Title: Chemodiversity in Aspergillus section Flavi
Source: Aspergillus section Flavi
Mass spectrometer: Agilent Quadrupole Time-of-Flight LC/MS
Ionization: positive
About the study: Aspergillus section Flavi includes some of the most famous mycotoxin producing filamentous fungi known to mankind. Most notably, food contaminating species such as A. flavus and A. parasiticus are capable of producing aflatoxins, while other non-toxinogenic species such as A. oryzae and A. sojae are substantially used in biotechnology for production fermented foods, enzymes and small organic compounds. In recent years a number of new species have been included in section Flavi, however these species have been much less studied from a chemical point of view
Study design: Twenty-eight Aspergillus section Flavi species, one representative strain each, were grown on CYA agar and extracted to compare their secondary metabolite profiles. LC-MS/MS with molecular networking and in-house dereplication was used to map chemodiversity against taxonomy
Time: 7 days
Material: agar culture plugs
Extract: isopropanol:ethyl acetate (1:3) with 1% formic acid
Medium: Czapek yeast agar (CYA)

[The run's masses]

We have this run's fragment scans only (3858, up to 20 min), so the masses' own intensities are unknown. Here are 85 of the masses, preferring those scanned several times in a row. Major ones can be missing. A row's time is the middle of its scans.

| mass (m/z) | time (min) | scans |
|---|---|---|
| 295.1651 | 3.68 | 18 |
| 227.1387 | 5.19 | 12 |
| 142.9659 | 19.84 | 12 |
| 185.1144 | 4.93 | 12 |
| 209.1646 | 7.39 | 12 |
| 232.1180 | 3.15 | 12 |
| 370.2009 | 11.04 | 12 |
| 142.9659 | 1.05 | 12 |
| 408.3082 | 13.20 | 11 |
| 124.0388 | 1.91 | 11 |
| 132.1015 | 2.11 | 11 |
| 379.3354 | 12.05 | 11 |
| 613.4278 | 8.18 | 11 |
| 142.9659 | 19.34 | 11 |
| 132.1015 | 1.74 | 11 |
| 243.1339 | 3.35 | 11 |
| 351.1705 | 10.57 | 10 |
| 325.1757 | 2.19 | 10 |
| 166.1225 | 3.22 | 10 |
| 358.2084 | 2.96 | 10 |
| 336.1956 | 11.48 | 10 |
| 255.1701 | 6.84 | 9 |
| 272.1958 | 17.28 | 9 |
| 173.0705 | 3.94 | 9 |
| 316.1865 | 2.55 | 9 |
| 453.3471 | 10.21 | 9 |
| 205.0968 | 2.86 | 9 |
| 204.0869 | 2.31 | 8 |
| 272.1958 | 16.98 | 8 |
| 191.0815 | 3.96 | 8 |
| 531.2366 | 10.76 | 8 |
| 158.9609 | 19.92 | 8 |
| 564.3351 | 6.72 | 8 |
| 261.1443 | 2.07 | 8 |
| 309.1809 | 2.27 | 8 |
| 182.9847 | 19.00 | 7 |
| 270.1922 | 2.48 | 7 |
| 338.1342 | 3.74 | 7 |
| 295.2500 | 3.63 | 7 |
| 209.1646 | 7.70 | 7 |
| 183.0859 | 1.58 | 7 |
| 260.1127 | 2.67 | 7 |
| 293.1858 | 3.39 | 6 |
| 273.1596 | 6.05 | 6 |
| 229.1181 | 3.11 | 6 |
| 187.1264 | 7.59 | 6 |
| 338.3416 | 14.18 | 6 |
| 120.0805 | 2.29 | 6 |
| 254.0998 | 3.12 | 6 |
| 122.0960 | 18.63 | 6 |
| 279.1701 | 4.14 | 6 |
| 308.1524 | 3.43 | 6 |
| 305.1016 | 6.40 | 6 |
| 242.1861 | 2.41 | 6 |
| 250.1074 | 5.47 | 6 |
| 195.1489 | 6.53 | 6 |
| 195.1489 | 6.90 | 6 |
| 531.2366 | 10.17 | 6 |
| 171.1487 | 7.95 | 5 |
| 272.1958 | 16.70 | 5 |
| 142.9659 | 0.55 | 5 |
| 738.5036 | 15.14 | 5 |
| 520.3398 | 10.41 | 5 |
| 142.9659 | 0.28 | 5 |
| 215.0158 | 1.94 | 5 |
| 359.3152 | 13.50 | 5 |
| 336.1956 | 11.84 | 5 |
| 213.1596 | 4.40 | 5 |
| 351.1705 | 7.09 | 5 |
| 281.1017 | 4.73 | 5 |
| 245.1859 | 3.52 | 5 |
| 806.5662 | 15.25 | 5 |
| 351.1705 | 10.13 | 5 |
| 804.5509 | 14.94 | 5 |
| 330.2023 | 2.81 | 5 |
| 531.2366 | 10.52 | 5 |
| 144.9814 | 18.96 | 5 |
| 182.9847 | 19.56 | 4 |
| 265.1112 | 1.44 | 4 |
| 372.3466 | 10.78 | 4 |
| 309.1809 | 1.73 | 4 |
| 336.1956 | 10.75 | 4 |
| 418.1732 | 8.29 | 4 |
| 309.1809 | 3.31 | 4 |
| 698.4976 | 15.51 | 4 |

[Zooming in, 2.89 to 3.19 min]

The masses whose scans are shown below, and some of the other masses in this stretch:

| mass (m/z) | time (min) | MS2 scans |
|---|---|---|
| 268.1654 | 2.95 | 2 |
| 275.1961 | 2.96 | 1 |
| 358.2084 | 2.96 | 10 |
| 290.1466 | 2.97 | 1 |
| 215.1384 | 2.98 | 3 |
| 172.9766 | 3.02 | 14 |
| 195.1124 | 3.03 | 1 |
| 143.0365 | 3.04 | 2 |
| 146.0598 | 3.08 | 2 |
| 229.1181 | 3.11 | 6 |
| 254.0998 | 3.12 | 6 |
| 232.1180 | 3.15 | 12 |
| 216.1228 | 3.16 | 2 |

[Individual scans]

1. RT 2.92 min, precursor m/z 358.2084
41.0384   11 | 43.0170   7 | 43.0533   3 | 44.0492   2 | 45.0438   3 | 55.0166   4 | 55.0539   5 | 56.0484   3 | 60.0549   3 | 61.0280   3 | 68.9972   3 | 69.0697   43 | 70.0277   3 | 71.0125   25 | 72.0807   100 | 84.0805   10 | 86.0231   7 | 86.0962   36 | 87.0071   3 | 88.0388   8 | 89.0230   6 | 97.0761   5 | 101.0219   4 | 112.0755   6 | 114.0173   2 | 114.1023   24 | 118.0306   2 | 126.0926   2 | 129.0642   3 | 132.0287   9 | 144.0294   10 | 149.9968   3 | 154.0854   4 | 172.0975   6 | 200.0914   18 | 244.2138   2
[M+H]+ of 3-[[(2S)-1-(4-carbamimidamidobutylamino)-4-methyl-1-oxopentan-2-yl]carbamoyl]oxirane-2-carboxylic acid (C15H27N5O5); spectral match. CC(C)CC(NC(=O)C1OC1C(=O)O)C(=O)NCCCCN=C(N)N A positional isomer or stereoisomer could give the same spectrum. Compound class: Epoxides.
Peak formulas, by exact mass:
  41.0384: C3H5+
  43.0170: C2H3O+
  44.0492: C2H6N+
  55.0539: C4H7+
  61.0280: C2H5O2+
  68.9972: C3HO2+
  69.0697: C5H9+
  70.0277: C3H4NO+
  71.0125: C3H3O2+
  72.0807: C4H10N+
  84.0805: C5H10N+
  86.0231: C3H4NO2+
  86.0962: C5H12N+
  87.0071: C3H3O3+
  88.0388: C3H6NO2+
  89.0230: C3H5O3+
  97.0761: C5H9N2+
  112.0755: C6H10NO+
  114.1023: C5H12N3+
  132.0287: C4H6NO4+
  172.0975: C8H14NO3+
  200.0914: C9H14NO4+

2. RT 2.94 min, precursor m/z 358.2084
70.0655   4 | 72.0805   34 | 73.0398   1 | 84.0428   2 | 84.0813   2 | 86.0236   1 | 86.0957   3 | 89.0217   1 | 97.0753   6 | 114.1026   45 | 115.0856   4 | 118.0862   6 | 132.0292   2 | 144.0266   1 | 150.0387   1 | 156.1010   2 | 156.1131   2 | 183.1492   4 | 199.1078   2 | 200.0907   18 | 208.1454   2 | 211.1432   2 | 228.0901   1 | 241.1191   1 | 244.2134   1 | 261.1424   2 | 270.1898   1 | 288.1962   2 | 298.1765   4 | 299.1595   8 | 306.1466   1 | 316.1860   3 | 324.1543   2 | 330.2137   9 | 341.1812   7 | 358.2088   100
Formula C15H27N5O5, ion [M+H]+. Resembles 3-[[(2S)-1-(4-carbamimidamidobutylamino)-4-methyl-1-oxopentan-2-yl]carbamoyl]oxirane-2-carboxylic acid (CC(C)CC(NC(=O)C1OC1C(=O)O)C(=O)NCCCCN=C(N)N) but not peak for peak; possibly an isomer. Compound class: Organoheterocyclic compounds > Epoxides.
Peak formulas, by exact mass:
  72.0805: C4H10N+
  86.0957: C5H12N+
  97.0753: C5H9N2+
  114.1026: C5H12N3+
  115.0856: C5H11N2O+
  200.0907: C9H14NO4+
  244.2134: C11H26N5O+
  299.1595: C14H23N2O5+ (CH5N3 lost)
  316.1860: C14H26N3O5+ (CH2N2 lost)
  330.2137: C14H28N5O4+ (CO lost)
  341.1812: C15H25N4O5+ (NH3 lost)
  358.2088: C15H28N5O5+ (precursor)

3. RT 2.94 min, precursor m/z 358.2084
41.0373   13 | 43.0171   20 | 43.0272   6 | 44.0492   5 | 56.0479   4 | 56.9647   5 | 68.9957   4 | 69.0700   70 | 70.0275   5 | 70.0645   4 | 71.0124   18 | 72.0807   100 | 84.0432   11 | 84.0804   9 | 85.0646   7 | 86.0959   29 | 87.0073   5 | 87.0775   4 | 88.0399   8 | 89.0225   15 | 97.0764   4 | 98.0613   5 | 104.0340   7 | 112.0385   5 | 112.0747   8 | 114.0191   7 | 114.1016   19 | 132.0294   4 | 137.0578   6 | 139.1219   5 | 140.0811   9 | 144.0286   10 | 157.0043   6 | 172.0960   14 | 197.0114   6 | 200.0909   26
[M+H]+ of C15H27N5O5. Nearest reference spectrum 3-[[(2S)-1-(4-carbamimidamidobutylamino)-4-methyl-1-oxopentan-2-yl]carbamoyl]oxirane-2-carboxylic acid, CC(C)CC(NC(=O)C1OC1C(=O)O)C(=O)NCCCCN=C(N)N; the fit is partial, so an isomer is as likely. Belongs to Organoheterocyclic compounds > Epoxides.
Peak formulas, by exact mass:
  43.0171: C2H3O+
  44.0492: C2H6N+
  69.0700: C5H9+
  70.0645: C4H8N+
  71.0124: C3H3O2+
  72.0807: C4H10N+
  84.0804: C5H10N+
  86.0959: C5H12N+
  87.0073: C3H3O3+
  88.0399: C3H6NO2+
  89.0225: C3H5O3+
  97.0764: C5H9N2+
  104.0340: C3H6NO3+
  112.0385: C5H6NO2+
  112.0747: C6H10NO+
  114.0191: C4H4NO3+
  114.1016: C5H12N3+
  144.0286: C5H6NO4+
  172.0960: C8H14NO3+
  200.0909: C9H14NO4+

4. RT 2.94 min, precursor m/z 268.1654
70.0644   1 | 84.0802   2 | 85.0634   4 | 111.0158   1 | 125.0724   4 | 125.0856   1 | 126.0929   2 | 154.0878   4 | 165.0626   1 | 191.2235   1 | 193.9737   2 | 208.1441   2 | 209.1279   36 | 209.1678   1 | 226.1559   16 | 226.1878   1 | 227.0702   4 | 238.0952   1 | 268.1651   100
C13H22N3O3+; most likely C13H21N3O3 as [M+H]+. No structure assigned. Class: Carboxylic acids and derivatives.
Candidates for C13H21N3O3 [M+H]+, with the chance of each:
  CC(=O)NCCCCC1NC(=O)C2CCCN2C1=O (in silico): 21%
  something else: 79%
Peak formulas, by exact mass:
  84.0802: C5H10N+
  208.1441: C11H18N3O+ (C2H4O2 lost)
  209.1279: C11H17N2O2+ (C2H5NO lost)
  268.1651: C13H22N3O3+ (precursor)

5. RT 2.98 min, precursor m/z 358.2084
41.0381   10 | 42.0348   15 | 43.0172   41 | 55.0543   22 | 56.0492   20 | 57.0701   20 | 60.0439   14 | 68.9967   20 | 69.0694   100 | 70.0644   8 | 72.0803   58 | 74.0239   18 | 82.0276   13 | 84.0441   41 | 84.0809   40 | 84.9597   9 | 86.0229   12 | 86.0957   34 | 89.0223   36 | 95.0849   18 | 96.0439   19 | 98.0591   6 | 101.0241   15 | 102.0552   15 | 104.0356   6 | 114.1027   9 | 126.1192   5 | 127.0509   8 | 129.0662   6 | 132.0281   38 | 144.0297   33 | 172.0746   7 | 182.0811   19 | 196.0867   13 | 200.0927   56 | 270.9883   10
[M+H]+ of C15H27N5O5: CC(C)CC(NC(=O)C1OC1C(=O)O)C(=O)NCCCCNC(=N)N, or an isomer much like it.
Candidates for C15H27N5O5 [M+H]+, with the chance of each:
  CC(C)CC(NC(=O)C1OC1C(=O)O)C(=O)NCCCCNC(=N)N: 46%
  CC(C)CC(NC(=O)C1OC1C(=O)O)C(=O)NCCCCN=CNN: 9%
  CCC(C)C(NC(=O)C1OC1C(=O)O)C(=O)NCCCCNC(=N)N (in silico): 7%
  CC(C)CC(NC(=O)C1OC1C(=O)O)C(=O)NC(N)=NCCCCN: 7%
  CC(C)CC(NC(=O)C1OC1C(=O)O)C(=O)N(CCCCN)C(=N)N: 4%
  something else: 27%
Peak formulas, by exact mass:
  41.0381: C3H5+
  43.0172: C2H3O+
  55.0543: C4H7+
  56.0492: C3H6N+
  57.0701: C4H9+
  60.0439: C2H6NO+
  68.9967: C3HO2+
  69.0694: C5H9+
  70.0644: C4H8N+
  72.0803: C4H10N+
  74.0239: C2H4NO2+
  84.0441: C4H6NO+
  84.0809: C5H10N+
  86.0229: C3H4NO2+
  86.0957: C5H12N+
  89.0223: C3H5O3+
  95.0849: C7H11+
  96.0439: C5H6NO+
  98.0591: C5H8NO+
  101.0241: C4H5O3+
  102.0552: C4H8NO2+
  114.1027: C5H12N3+
  127.0509: C5H7N2O2+
  129.0662: C5H9N2O2+
  132.0281: C4H6NO4+
  172.0746: C11H10NO+
  182.0811: C9H12NO3+
  196.0867: C12H10N3+
  200.0927: C12H12N2O+•

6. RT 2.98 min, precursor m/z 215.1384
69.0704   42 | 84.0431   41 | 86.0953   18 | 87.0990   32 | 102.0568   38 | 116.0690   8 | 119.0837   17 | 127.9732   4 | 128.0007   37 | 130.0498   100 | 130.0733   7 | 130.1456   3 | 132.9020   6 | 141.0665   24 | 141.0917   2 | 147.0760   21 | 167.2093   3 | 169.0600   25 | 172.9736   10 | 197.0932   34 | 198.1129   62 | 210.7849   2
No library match. Formula: undetermined. Losses from the precursor: NH3 to 198.1129, C5H8 to 147.0760, C5H7NO3 to 86.0953. Small ions: 147.0760 C5H11N2O3+, 130.0498 C5H8NO3+, 86.0953 C5H12N+, 69.0704 C5H9+. Often a marker: 86.0953 (leucine or isoleucine immonium); isomers are possible.

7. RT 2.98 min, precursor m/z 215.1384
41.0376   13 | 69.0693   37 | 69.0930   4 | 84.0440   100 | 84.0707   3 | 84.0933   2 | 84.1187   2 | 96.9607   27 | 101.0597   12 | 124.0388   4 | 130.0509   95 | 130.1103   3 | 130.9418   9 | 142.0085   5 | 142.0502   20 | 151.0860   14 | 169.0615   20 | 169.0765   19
C10H19N2O3+; most likely C10H18N2O3 as [M+H]+. No structure assigned. Class: Carboxylic acids and derivatives.
Peak formulas, by exact mass:
  41.0376: C3H5+
  69.0693: C5H9+
  84.0440: C4H6NO+
  101.0597: C5H9O2+
  142.0502: C6H8NO3+ (C4H11N lost)
  151.0860: C8H11N2O+

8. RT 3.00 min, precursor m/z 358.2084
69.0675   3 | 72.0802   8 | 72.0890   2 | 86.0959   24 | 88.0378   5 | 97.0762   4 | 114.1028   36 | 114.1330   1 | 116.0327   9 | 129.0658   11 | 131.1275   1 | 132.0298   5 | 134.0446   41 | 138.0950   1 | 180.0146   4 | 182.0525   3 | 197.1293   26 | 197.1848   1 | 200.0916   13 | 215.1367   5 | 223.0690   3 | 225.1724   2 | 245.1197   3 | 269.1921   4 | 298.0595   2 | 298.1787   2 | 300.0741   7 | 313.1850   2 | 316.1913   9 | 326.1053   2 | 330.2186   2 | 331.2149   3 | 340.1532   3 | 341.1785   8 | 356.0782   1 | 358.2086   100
[M+H]+ of C15H27N5O5; a weak lead is CC(C)CC(NC(=O)C1OC1C(=O)O)C(=O)NCCCCNC(=N)N or something close to it.
Peak formulas, by exact mass:
  72.0802: C4H10N+
  86.0959: C5H12N+
  97.0762: C5H9N2+
  114.1028: C5H12N3+
  129.0658: C5H9N2O2+
  134.0446: C4H8NO4+
  200.0916: C9H14NO4+
  313.1850: C14H25N4O4+ (CH3NO lost)
  358.2086: C15H28N5O5+ (precursor)

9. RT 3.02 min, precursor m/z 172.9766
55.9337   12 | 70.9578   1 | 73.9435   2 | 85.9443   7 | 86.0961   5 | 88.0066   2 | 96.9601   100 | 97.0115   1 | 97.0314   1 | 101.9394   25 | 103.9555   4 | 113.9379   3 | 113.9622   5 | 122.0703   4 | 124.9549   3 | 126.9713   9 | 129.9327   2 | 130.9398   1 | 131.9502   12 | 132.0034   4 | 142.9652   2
Reads as inorganic or metal-containing ion.

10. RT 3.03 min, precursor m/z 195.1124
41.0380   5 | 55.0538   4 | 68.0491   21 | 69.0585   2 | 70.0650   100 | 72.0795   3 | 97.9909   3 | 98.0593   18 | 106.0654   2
Likely O=C1C2CCCN2C(=O)C2CCCN12 or a close isomer (C10H14N2O2, [M+H]+).
Peak formulas, by exact mass:
  41.0380: C3H5+
  68.0491: C4H6N+
  70.0650: C4H8N+
  98.0593: C5H8NO+ (C5H7NO lost)

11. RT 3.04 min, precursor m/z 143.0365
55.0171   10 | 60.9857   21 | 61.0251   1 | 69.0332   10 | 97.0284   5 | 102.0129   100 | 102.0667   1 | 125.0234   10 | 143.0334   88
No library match. Formula: undetermined.

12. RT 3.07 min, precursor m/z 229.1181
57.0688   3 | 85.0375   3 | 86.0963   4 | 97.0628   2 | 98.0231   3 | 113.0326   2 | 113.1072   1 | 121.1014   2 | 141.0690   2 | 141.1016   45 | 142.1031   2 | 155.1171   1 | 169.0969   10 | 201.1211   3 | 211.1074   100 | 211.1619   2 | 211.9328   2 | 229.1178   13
C10H17N2O4+; most likely C10H16N2O4 as [M+H]+. No structure assigned. Class: Carboxylic acids and derivatives.
Candidates for C10H16N2O4 [M+H]+, with the chance of each:
  CC(C)CC1NC(=O)C(CC(=O)O)NC1=O: 21%
  2-(5-butan-2-yl-3,6-dioxopiperazin-2-yl)acetic acid, CCC(C)C1NC(=O)C(CC(=O)O)NC1=O (in silico): 4%
  something else: 75%
Peak formulas, by exact mass:
  86.0963: C5H12N+
  141.1016: C7H13N2O+ (C3H4O3 lost)
  169.0969: C8H13N2O2+ (C2H4O2 lost)
  211.1074: C10H15N2O3+ (H2O lost)
  229.1178: C10H17N2O4+ (precursor)

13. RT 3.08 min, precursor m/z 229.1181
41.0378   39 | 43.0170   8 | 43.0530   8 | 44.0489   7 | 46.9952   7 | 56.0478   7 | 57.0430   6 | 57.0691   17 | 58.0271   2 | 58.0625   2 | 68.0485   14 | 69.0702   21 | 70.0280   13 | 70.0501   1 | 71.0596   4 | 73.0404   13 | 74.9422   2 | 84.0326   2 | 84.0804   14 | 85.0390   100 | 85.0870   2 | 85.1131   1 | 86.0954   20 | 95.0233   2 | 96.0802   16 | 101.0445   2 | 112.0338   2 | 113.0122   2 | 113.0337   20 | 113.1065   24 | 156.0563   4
C10H17N2O4+; most likely C10H16N2O4 as [M+H]+. No structure assigned. Class: Carboxylic acids and derivatives.
Candidates for C10H16N2O4 [M+H]+, with the chance of each:
  CC(C)CC1NC(=O)C(CC(=O)O)NC1=O: 14%
  something else: 86%
Peak formulas, by exact mass:
  41.0378: C3H5+
  43.0170: C2H3O+
  44.0489: C2H6N+
  57.0691: C4H9+
  68.0485: C4H6N+
  69.0702: C5H9+
  70.0280: C3H4NO+
  73.0404: C2H5N2O+
  84.0804: C5H10N+
  85.0390: C3H5N2O+
  86.0954: C5H12N+
  96.0802: C6H10N+
  113.0337: C4H5N2O2+
  113.1065: C6H13N2+

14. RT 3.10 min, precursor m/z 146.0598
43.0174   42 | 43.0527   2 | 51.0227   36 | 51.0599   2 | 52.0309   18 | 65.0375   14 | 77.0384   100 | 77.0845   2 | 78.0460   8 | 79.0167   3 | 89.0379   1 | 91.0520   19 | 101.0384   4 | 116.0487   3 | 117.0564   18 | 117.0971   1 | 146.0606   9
The ion is C9H8NO+. Class: Quinolines and derivatives.
Peak formulas, by exact mass:
  43.0174: C2H3O+
  51.0227: C4H3+ (C5H5NO lost)
  65.0375: C5H5+ (C4H3NO lost)
  77.0384: C6H5+ (C3H3NO lost)
  101.0384: C8H5+ (CH3NO lost)
  117.0564: C8H7N+•
  146.0606: C9H8NO+ (precursor)

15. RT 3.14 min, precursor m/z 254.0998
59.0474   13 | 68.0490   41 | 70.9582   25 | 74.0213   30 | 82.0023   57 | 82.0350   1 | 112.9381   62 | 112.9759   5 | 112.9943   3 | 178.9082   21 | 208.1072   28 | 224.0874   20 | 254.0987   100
The ion is C10H17NNaO5+. Another ion of the same compound would help confirm this.

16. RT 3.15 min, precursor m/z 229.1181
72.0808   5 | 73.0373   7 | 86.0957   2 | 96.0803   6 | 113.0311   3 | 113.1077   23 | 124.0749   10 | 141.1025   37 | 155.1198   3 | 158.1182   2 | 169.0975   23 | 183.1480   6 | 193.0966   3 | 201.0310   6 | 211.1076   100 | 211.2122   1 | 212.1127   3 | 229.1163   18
C10H17N2O4+; most likely C10H16N2O4 as [M+H]+. No structure assigned. Class: Carboxylic acids and derivatives.
Candidates for C10H16N2O4 [M+H]+, with the chance of each:
  CC(C)CC1NC(=O)C(CC(=O)O)NC1=O: 17%
  2-(5-butan-2-yl-3,6-dioxopiperazin-2-yl)acetic acid, CCC(C)C1NC(=O)C(CC(=O)O)NC1=O (in silico): 4%
  something else: 79%
Peak formulas, by exact mass:
  72.0808: C4H10N+
  96.0803: C6H10N+
  113.1077: C6H13N2+
  124.0749: C7H10NO+
  141.1025: C7H13N2O+ (C3H4O3 lost)
  169.0975: C8H13N2O2+ (C2H4O2 lost)
  211.1076: C10H15N2O3+ (H2O lost)
  229.1163: C10H17N2O4+ (precursor)

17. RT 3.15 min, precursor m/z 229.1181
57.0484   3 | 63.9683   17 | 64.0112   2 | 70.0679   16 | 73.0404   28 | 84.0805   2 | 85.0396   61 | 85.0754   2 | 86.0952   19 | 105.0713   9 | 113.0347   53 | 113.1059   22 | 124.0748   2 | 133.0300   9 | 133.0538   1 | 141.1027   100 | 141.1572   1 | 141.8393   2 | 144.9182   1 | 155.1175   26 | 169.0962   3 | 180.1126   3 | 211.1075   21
C10H17N2O4+; most likely C10H16N2O4 as [M+H]+. No structure assigned. Class: Carboxylic acids and derivatives.
Candidates for C10H16N2O4 [M+H]+, with the chance of each:
  2-(5-butan-2-yl-3,6-dioxopiperazin-2-yl)acetic acid, CCC(C)C1NC(=O)C(CC(=O)O)NC1=O (in silico): 10%
  CC(C)CC1NC(=O)C(CC(=O)O)NC1=O: 9%
  something else: 81%
Peak formulas, by exact mass:
  73.0404: C2H5N2O+
  85.0396: C3H5N2O+
  86.0952: C5H12N+
  113.0347: C4H5N2O2+
  141.1027: C7H13N2O+ (C3H4O3 lost)
  155.1175: C8H15N2O+ (C2H2O3 lost)
  211.1075: C10H15N2O3+ (H2O lost)

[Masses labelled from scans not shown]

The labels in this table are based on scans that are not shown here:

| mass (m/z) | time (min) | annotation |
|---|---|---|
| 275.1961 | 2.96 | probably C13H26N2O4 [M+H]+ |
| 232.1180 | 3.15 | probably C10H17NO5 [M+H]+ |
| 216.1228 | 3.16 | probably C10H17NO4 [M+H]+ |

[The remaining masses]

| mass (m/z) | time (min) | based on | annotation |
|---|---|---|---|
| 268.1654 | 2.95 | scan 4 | probably C13H21N3O3 [M+H]+ |
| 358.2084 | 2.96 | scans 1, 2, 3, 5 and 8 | putatively 3-[[(2S)-1-(4-carbamimidamidobutylamino)-4-methyl-1-oxopentan-2-yl]carbamoyl]oxirane-2-carboxylic acid or an isomer, C15H27N5O5 [M+H]+, usually a lab contaminant |
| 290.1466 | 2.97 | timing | probably [M+Na]+ of the molecule that gives 268.1654 (C13H21N3O3) |
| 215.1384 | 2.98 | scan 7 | probably C10H18N2O3 [M+H]+ |
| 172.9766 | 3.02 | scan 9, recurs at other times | probably an inorganic or metal-containing ion (perhaps background, or a peak's tail) |
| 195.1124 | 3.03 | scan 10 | likely O=C1C2CCCN2C(=O)C2CCCN12 or an isomer, C10H14N2O2 [M+H]+ |
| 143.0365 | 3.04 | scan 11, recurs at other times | no label (perhaps background, or a peak's tail) |
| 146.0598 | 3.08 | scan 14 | C9H8NO+ |
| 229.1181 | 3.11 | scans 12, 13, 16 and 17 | probably C10H16N2O4 [M+H]+ |
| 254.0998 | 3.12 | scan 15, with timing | probably [M+Na]+ of the molecule that gives 232.1180 (C10H17NO5) |

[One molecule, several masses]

- At 2.95 min, 2 masses probably come from one molecule, C13H21N3O3: 268.1654 [M+H]+ and 290.1466 [M+Na]+.
- At 3.15 min, 2 masses probably come from one molecule, C10H17NO5: 232.1180 [M+H]+ and 254.0998 [M+Na]+.